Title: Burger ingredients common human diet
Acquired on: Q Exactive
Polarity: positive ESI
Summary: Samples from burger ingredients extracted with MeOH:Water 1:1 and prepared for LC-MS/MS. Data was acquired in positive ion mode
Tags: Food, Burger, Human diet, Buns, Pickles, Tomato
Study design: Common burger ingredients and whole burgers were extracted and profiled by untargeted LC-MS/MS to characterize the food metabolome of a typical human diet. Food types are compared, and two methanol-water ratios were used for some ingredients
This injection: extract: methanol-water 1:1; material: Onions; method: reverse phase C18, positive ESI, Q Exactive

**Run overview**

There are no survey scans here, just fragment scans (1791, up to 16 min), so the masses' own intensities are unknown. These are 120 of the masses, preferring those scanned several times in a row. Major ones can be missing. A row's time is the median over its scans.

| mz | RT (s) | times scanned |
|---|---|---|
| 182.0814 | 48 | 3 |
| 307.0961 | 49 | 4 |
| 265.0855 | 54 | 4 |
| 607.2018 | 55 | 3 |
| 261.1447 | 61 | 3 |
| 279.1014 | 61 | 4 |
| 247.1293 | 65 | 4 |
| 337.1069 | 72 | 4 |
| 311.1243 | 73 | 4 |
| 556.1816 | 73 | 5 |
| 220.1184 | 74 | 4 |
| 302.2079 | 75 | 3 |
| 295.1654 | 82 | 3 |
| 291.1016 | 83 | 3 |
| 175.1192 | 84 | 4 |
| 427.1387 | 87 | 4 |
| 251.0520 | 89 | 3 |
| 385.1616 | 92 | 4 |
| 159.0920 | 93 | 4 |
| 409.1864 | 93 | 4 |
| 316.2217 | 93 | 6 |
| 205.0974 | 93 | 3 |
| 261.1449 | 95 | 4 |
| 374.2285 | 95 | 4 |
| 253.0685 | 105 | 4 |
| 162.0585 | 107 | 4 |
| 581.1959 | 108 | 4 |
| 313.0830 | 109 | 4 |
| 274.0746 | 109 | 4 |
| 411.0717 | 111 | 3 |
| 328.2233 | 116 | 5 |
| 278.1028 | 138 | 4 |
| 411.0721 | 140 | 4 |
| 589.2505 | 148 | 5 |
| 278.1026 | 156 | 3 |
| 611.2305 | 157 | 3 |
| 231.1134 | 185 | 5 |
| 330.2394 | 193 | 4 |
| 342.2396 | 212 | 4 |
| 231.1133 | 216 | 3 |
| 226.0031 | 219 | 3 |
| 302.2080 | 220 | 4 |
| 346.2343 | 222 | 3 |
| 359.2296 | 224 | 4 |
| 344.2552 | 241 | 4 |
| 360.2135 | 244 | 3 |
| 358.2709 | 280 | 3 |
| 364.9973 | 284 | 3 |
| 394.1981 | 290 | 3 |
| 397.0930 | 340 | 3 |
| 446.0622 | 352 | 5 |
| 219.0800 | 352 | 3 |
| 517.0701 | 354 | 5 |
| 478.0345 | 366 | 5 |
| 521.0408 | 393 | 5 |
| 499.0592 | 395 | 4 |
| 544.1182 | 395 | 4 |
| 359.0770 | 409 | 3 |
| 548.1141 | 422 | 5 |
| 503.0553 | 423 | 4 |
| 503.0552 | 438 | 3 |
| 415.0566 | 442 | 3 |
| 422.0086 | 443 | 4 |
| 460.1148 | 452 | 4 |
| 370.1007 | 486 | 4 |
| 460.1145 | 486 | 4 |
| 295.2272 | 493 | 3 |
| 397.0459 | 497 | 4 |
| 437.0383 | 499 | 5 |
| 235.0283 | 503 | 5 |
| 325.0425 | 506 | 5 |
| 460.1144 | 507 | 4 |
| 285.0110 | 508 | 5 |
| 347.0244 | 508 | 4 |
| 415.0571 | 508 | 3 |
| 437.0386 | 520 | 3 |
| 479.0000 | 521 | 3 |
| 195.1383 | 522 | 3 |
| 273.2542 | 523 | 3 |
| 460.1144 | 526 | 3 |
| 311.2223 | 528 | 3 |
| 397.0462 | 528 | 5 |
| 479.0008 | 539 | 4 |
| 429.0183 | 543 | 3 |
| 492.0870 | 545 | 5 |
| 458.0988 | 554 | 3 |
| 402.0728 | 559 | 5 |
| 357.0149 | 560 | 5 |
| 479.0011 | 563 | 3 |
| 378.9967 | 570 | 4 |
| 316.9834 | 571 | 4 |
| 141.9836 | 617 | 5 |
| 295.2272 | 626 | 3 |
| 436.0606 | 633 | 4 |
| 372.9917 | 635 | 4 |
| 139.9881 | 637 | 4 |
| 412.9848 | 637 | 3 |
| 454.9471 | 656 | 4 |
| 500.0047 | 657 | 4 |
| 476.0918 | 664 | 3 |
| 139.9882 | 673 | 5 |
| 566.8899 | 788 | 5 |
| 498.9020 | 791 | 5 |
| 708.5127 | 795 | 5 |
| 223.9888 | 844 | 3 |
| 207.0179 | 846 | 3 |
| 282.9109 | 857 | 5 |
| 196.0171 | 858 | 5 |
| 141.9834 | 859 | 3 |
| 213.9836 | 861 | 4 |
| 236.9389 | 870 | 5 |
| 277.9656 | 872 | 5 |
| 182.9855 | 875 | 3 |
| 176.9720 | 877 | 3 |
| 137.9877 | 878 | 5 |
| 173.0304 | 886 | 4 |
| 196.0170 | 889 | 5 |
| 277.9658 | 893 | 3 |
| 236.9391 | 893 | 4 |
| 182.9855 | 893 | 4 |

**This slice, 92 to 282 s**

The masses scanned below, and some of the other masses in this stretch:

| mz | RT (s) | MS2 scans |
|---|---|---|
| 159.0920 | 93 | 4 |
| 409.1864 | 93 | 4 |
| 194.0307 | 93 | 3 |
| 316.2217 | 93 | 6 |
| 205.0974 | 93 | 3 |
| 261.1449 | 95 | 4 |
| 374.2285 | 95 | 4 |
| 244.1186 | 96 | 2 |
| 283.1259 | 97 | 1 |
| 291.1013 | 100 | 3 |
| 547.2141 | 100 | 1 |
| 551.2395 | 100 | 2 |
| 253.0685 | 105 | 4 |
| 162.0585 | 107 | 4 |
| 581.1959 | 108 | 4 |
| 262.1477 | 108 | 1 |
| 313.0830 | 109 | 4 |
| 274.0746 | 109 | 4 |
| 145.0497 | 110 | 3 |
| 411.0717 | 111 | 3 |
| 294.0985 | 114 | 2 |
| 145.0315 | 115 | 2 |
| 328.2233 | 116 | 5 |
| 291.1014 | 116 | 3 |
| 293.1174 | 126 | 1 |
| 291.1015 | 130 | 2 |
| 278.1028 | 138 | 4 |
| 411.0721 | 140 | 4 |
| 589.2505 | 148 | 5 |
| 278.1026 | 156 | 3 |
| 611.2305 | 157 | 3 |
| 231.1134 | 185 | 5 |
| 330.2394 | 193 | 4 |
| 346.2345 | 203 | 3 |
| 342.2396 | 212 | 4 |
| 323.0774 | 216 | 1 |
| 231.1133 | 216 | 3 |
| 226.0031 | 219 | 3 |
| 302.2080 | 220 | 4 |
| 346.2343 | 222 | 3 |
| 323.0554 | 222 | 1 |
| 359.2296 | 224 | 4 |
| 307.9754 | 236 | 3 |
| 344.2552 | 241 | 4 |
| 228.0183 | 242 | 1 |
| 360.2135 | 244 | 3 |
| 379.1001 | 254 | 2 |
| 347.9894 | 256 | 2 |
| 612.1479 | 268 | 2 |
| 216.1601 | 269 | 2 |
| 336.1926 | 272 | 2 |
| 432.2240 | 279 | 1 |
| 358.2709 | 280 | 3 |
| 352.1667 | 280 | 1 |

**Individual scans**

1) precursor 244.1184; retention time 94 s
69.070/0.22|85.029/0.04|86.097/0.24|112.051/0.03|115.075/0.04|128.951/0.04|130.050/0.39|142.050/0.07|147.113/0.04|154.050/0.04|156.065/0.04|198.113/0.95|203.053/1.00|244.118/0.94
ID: The ion is C11H18NO5+. Class: Carboxylic acids and derivatives.
Annotated peaks: 244.118 C11H18NO5+ precursor; 198.113 C10H16NO3+ (loss of CH2O2); 156.065 C7H10NO3+ (loss of C4H8O2); 154.050 C7H8NO3+ (loss of C4H10O2); 142.050 C6H8NO3+ (loss of C5H10O2); 130.050 C5H8NO3+ (loss of C6H10O2); 86.097 C5H12N+ (loss of C6H6O5); 69.070 C5H9+ (loss of C6H9NO5)

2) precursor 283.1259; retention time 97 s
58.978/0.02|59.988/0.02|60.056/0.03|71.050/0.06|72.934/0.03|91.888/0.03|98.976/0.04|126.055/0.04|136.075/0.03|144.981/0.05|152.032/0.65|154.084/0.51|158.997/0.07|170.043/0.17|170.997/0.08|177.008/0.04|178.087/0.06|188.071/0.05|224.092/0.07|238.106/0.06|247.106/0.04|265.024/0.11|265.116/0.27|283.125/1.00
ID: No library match. Ranked ion formulas (unconfirmed): C11H20N2NaO5+ 0.11. Losses from the precursor: H2O to 265.116, C5H7NO3 to 154.084. Small ions: 126.055 C6H8NO2+, 71.050 C4H7O+.

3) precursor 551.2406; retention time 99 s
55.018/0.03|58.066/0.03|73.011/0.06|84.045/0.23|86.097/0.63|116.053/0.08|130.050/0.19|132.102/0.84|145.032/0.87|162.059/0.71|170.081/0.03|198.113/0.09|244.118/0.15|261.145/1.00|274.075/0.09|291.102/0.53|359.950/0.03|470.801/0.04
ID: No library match. Formula: undetermined. Small ions: 132.102 C6H14NO2+, 130.050 C5H8NO3+, 86.097 C5H12N+, 84.045 C4H6NO+. Commonly read as 86.097 (leucine or isoleucine immonium), 84.045 (glutamate or glutamine fragment), though other structures fit.

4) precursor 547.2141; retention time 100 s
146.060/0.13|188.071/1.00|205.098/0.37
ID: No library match. Ranked ion formulas (unconfirmed): C23H35N2O13+ 0.71. Under C23H35N2O13+: fragments: 205.098 C11H13N2O2+, 188.071 C11H10NO2+, 146.060 C9H8NO+.

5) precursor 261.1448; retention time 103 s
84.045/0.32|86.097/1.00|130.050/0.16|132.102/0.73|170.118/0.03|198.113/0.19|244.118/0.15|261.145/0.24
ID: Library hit: gamma-Glutamylleucine; C11H20N2O5; [M+H]+; CC(C)CC(NC(=O)CCC(N)C(=O)O)C(=O)O. Stereochemistry is not determined. Belongs to Organic acids and derivatives > Carboxylic acids and derivatives.
Annotated peaks: 261.145 C11H21N2O5+ precursor; 244.118 C11H18NO5+ (loss of NH3); 198.113 C10H16NO3+ (loss of CH5NO2); 170.118 C9H16NO2+ (loss of C2H5NO3); 132.102 C6H14NO2+ (loss of C5H7NO3); 130.050 C5H8NO3+ (loss of C6H13NO2); 86.097 C5H12N+ (loss of C6H9NO5); 84.045 C4H6NO+ (loss of C7H15NO4)

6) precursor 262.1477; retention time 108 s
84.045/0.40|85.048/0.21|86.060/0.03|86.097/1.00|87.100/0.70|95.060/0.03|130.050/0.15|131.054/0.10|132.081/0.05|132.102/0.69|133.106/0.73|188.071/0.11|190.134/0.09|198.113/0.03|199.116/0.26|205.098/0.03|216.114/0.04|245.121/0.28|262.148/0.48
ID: Ion formula probably C12H24NO3S+. The call may need more than this one scan.
Annotated peaks: 262.148 C12H24NO3S+ precursor; 245.121 C12H21O3S+ (loss of NH3); 199.116 C11H19OS+ (loss of CH5NO2); 133.106 C7H17S+ (loss of C5H7NO3); 132.102 C6H14NO2+ (loss of C6H10OS); 132.081 C9H10N+; 131.054 C6H11OS+ (loss of C6H13NO2); 130.050 C5H8NO3+ (loss of C7H16S); 86.097 C5H12N+ (loss of C7H12O3S); 84.045 C4H6NO+ (loss of C8H18O2S)

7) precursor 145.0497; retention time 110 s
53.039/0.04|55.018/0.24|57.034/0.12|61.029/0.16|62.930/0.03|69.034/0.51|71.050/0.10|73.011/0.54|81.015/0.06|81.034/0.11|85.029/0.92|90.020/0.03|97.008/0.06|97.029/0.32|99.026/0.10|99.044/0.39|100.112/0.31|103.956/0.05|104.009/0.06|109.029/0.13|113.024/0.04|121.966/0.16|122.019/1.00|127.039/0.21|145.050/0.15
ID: The ion is C6H9O4+. Class: Oxepanes.
Annotated peaks: 145.050 C6H9O4+ precursor; 127.039 C6H7O3+ (loss of H2O); 113.024 C5H5O3+ (loss of CH4O); 109.029 C6H5O2+ (loss of 2 H2O); 99.044 C5H7O2+ (loss of CH2O2); 97.029 C5H5O2+ (loss of CH4O2); 85.029 C4H5O2+ (loss of C2H4O2); 81.034 C5H5O+ (loss of CH2O2 + H2O); 71.050 C4H7O+ (loss of C2H2O3); 69.034 C4H5O+ (loss of C2H4O3); 61.029 C2H5O2+ (loss of C4H4O2); 57.034 C3H5O+ (loss of C3H4O3); 55.018 C3H3O+ (loss of C3H6O3)

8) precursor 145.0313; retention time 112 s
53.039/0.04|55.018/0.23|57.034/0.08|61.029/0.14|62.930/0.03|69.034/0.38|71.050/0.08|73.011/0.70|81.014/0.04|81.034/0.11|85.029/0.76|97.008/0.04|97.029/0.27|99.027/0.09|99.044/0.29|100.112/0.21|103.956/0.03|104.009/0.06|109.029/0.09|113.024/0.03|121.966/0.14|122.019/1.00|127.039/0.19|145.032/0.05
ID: C6H9O2S+; most likely C6H8O2S as [M+H]+. No structure assigned.
Annotated peaks: 145.032 C6H9O2S+ precursor; 109.029 C6H5O2+; 99.044 C5H7O2+ (loss of CH2S); 99.027 C5H7S+ (loss of CH2O2); 97.029 C5H5O2+ (loss of CH4S); 85.029 C4H5O2+ (loss of C2H4S); 81.034 C5H5O+ (loss of CH4OS); 73.011 C3H5S+ (loss of C3H4O2); 71.050 C4H7O+ (loss of C2H2OS); 69.034 C4H5O+ (loss of C2H4OS); 61.029 C2H5O2+ (loss of C4H4S); 57.034 C3H5O+ (loss of C3H4OS); 55.018 C3H3O+ (loss of C3H6OS); 53.039 C4H5+ (loss of C2H4O2S)

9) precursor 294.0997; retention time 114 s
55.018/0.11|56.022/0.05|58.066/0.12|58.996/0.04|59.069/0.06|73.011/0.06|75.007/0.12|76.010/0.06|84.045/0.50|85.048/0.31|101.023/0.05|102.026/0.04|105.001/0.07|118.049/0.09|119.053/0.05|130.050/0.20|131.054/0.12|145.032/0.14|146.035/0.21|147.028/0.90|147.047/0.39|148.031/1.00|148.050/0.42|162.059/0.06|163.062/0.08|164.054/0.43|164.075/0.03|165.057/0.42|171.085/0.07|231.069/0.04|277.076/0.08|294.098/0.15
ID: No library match. Formula: undetermined. Losses from the precursor: C5H7NO3 to 165.057. Small ions: 130.050 C5H8NO3+, 84.045 C4H6NO+, 58.066 C3H8N+, 55.018 C3H3O+. Commonly read as 84.045 (glutamate or glutamine fragment), though other structures fit.

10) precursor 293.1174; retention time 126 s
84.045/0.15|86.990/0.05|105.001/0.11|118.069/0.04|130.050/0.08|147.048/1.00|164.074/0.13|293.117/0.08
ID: [M+H]+ of C11H20N2O5S, probably CCCSCC(NC(=O)CCC(N)C(=O)O)C(=O)O.
Annotated peaks: 293.117 C11H21N2O5S+ precursor; 164.074 C6H14NO2S+ (*NC(CSCCC)C(=O)O); 147.048 C6H11O2S+ (*C(CSCCC)C(=O)O); 130.050 C5H8NO3+ (*C(=O)CCC(N)C(=O)O); 105.001 C3H5O2S+ (loss of C8H16N2O3); 86.990 C3H3OS+; 84.045 C4H6NO+
Candidates for C11H20N2O5S [M+H]+, with the chance of each: CCCSCC(NC(=O)CCC(N)C(=O)O)C(=O)O (0.73); none of these (0.27)

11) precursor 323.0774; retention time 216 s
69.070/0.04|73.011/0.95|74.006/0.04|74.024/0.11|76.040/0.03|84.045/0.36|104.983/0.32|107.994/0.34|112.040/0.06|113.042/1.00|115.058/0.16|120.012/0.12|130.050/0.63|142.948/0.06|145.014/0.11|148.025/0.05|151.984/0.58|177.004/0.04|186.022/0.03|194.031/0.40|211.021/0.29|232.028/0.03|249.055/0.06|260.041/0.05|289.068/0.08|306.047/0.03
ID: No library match. Formula: undetermined. Small ions: 130.050 C5H8NO3+, 112.040 C5H6NO2+, 84.045 C4H6NO+, 74.024 C2H4NO2+. Commonly read as 84.045 (glutamate or glutamine fragment), though other structures fit.

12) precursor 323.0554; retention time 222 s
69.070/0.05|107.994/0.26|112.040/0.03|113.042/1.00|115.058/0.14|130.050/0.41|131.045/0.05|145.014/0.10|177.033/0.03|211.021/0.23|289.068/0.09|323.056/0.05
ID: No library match. Ranked ion formulas (unconfirmed): C10H15N2O8S+ 0.12. Small ions: 130.050 C5H8NO3+, 69.070 C5H9+.

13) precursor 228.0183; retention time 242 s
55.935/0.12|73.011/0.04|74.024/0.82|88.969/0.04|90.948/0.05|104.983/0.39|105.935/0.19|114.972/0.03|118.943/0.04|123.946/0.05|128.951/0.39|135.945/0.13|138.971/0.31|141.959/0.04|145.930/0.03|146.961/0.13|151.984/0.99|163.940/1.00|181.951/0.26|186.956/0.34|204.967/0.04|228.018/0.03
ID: The ion is C6H14NO2S3+. Class: Carboxylic acids and derivatives.
Annotated peaks: 228.018 C6H14NO2S3+ precursor; 151.984 C3H6NO2S2+ (loss of C3H8S); 138.971 C3H7S3+ (loss of C3H7NO2); 128.951 CH5OS3+ (loss of C5H9NO); 104.983 C3H5S2+ (loss of C3H9NO2S); 74.024 C2H4NO2+ (loss of C4H10S3)

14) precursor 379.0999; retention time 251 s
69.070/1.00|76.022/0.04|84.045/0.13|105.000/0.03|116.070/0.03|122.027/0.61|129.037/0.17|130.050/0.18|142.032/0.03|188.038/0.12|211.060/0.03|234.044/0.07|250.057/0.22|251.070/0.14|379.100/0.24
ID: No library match. Ranked ion formulas (unconfirmed): C14H23N2O6S2+ 0.80. If right, neutral C14H22N2O6S2, [M+H]+. Under C14H23N2O6S2+: fragment formulas: 251.070 C8H15N2O5S+, 250.057 C9H16NO3S2+, 234.044 C8H12NO5S+, 188.038 C7H10NO3S+, 130.050 C5H8NO3+, 129.037 C6H9OS+, 122.027 C3H8NO2S+, 84.045 C4H6NO+, 76.022 C2H6NS+, 69.070 C5H9+. Losses from the precursor: C5H7NO3 to 250.057.

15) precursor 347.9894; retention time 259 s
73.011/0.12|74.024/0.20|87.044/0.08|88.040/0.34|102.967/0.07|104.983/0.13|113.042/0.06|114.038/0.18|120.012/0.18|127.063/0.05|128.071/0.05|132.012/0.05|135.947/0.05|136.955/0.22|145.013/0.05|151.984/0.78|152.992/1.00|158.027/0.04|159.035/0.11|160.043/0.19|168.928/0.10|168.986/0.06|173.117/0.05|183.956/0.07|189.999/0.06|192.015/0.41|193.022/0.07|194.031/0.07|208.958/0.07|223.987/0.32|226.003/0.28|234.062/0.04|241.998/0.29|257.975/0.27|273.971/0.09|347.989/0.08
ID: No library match. Formula: undetermined. Small ions: 88.040 C3H6NO2+, 87.044 C4H7O2+, 74.024 C2H4NO2+.

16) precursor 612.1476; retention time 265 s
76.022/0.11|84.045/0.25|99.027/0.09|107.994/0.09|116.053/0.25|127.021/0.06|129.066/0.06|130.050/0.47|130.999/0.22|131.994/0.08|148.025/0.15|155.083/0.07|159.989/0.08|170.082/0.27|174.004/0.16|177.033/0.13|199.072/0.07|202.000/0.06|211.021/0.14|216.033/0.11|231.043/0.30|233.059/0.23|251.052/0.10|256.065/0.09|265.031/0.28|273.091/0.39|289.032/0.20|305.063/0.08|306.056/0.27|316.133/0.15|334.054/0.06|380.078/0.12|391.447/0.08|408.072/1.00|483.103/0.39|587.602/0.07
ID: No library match. Formula: undetermined. Small ions: 170.082 C8H12NO3+, 130.050 C5H8NO3+, 129.066 C5H9N2O2+, 84.045 C4H6NO+. Commonly read as 84.045 (glutamate or glutamine fragment), though other structures fit.

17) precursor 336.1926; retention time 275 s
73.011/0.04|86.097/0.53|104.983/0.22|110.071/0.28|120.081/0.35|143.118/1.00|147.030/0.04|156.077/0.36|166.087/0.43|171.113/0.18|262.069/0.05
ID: [M+H]+ of C17H25N3O4; a weak lead is Gly-Leu-Phe, CC(C)CC(NC(=O)CN)C(=O)NC(Cc1ccccc1)C(=O)O or something close to it.
Annotated peaks: 171.113 C8H15N2O2+ (loss of C9H11NO2); 166.087 C9H12NO2+ (loss of C8H14N2O2); 156.077 C6H10N3O2+ (loss of C11H16O2); 143.118 C7H15N2O+ (loss of C10H11NO3); 120.081 C8H10N+; 110.071 C5H8N3+; 86.097 C5H12N+
Candidates for C17H25N3O4 [M+H]+, with the chance of each: Gly-Leu-Phe, CC(C)CC(NC(=O)CN)C(=O)NC(Cc1ccccc1)C(=O)O (0.29); Gly-Ile-Phe, CCC(C)C(NC(=O)CN)C(=O)NC(Cc1ccccc1)C(=O)O (0.03); none of these (0.68)

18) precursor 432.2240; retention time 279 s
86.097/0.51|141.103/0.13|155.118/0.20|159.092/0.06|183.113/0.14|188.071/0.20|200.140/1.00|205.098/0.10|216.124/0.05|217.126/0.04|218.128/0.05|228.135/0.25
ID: C21H30N5O5+; most likely C21H29N5O5 as [M+H]+. No structure assigned.
Annotated peaks: 228.135 C10H18N3O3+; 218.128 C12H16N3O+; 216.124 C10H18NO4+; 205.098 C11H13N2O2+; 200.140 C9H18N3O2+; 188.071 C11H10NO2+; 183.113 C9H15N2O2+; 159.092 C10H11N2+; 155.118 C8H15N2O+; 141.103 C7H13N2O+; 86.097 C5H12N+
Candidates for C21H29N5O5 [M+H]+, with the chance of each: CCC(C)C(NC(=O)C(N)CC(N)=O)C(=O)NC(Cc1c[nH]c2ccccc12)C(=O)O (0.08); CC(C)CC(NC(=O)C(N)CC(N)=O)C(=O)NC(Cc1c[nH]c2ccccc12)C(=O)O (0.04); none of these (0.88)

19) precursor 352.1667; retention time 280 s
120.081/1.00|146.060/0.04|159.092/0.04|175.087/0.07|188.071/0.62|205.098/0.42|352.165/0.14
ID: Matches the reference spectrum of H-phe-trp-oh. Formula C20H21N3O3, ion [M+H]+, structure NC(Cc1ccccc1)C(=O)NC(Cc1c[nH]c2ccccc12)C(=O)O. Compound class: Organic acids and derivatives / Carboxylic acids and derivatives.
Annotated peaks: 352.165 C20H22N3O3+ precursor; 205.098 C11H13N2O2+ (*NC(Cc1c[nH]c2ccccc12)C(=O)O); 188.071 C11H10NO2+ (*C(Cc1c[nH]c2ccccc12)C(=O)O); 175.087 C10H11N2O+ (loss of C10H11NO2); 159.092 C10H11N2+ tryptophan immonium; 146.060 C9H8NO+; 120.081 C8H10N+ phenylalanine immonium

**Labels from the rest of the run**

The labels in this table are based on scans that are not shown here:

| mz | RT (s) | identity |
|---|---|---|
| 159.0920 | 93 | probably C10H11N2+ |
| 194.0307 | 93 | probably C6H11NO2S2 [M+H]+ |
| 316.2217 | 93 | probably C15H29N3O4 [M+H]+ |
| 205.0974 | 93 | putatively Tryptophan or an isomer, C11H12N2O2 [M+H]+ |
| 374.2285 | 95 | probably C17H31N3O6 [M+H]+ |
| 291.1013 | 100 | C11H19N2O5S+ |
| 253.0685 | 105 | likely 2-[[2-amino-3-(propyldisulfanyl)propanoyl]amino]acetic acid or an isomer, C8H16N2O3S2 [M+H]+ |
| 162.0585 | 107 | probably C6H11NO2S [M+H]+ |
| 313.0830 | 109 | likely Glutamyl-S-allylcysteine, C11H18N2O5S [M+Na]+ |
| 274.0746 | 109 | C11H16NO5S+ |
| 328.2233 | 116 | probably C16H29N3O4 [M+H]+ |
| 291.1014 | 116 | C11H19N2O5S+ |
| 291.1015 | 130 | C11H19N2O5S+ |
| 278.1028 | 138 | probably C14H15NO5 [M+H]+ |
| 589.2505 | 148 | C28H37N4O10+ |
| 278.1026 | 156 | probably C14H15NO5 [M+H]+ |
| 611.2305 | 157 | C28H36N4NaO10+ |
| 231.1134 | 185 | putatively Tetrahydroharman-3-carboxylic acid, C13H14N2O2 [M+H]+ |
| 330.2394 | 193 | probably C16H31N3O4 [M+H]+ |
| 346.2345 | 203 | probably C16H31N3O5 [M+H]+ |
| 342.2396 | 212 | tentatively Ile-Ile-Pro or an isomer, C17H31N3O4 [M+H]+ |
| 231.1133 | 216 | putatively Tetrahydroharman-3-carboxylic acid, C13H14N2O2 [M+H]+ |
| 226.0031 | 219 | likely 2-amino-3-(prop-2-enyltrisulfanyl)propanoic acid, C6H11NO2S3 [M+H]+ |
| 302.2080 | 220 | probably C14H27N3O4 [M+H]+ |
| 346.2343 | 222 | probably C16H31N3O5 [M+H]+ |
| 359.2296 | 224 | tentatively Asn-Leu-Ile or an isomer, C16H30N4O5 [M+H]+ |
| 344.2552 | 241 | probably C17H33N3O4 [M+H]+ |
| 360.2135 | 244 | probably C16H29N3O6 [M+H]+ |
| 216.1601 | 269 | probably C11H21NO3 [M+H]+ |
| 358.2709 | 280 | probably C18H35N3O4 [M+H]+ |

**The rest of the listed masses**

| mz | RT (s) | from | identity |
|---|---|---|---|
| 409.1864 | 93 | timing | probably [2M+H]+ of the molecule that gives 205.0974 (putatively Tryptophan or an isomer) |
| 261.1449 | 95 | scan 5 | putatively gamma-Glutamylleucine or an isomer, C11H20N2O5 [M+H]+ |
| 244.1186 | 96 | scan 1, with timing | probably [M+H-NH3]+ of the molecule that gives 261.1449 (putatively gamma-Glutamylleucine or an isomer) |
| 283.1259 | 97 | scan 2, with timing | probably [M+Na]+ of the molecule that gives 261.1449 (putatively gamma-Glutamylleucine or an isomer) |
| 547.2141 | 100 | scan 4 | unassigned |
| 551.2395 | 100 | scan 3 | unassigned |
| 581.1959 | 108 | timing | probably [2M+H]+ of the molecule that gives 313.0830 (likely Glutamyl-S-allylcysteine) |
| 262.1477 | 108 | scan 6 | tentatively C12H24NO3S+ |
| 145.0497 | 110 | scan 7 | C6H9O4+ |
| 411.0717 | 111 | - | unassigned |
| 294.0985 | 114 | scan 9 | unassigned |
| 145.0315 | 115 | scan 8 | probably C6H8O2S [M+H]+ |
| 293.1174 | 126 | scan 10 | likely CCCSCC(NC(=O)CCC(N)C(=O)O)C(=O)O, C11H20N2O5S [M+H]+ |
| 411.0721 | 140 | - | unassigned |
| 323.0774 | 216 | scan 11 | unassigned |
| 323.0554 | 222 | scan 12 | unassigned |
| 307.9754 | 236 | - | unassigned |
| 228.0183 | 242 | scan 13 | C6H14NO2S3+ |
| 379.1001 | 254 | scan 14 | unassigned |
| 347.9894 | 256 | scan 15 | unassigned |
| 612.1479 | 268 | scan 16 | unassigned |
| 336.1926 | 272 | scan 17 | tentatively Gly-Leu-Phe or an isomer, C17H25N3O4 [M+H]+ |
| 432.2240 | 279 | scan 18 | probably C21H29N5O5 [M+H]+ |
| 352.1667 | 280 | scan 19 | putatively H-phe-trp-oh, C20H21N3O3 [M+H]+ |

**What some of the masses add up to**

- At 93 s, 2 masses probably come from one molecule, putatively Tryptophan or an isomer (C11H12N2O2): 205.0974 [M+H]+ and 409.1864 [2M+H]+.
- At 95 s, 3 masses probably come from one molecule, putatively gamma-Glutamylleucine or an isomer (C11H20N2O5): 261.1449 [M+H]+, 283.1259 [M+Na]+ and 244.1186 [M+H-NH3]+.
- At 109 s, 2 masses probably come from one molecule, likely Glutamyl-S-allylcysteine (C11H18N2O5S): 313.0830 [M+Na]+ and 581.1959 [2M+H]+.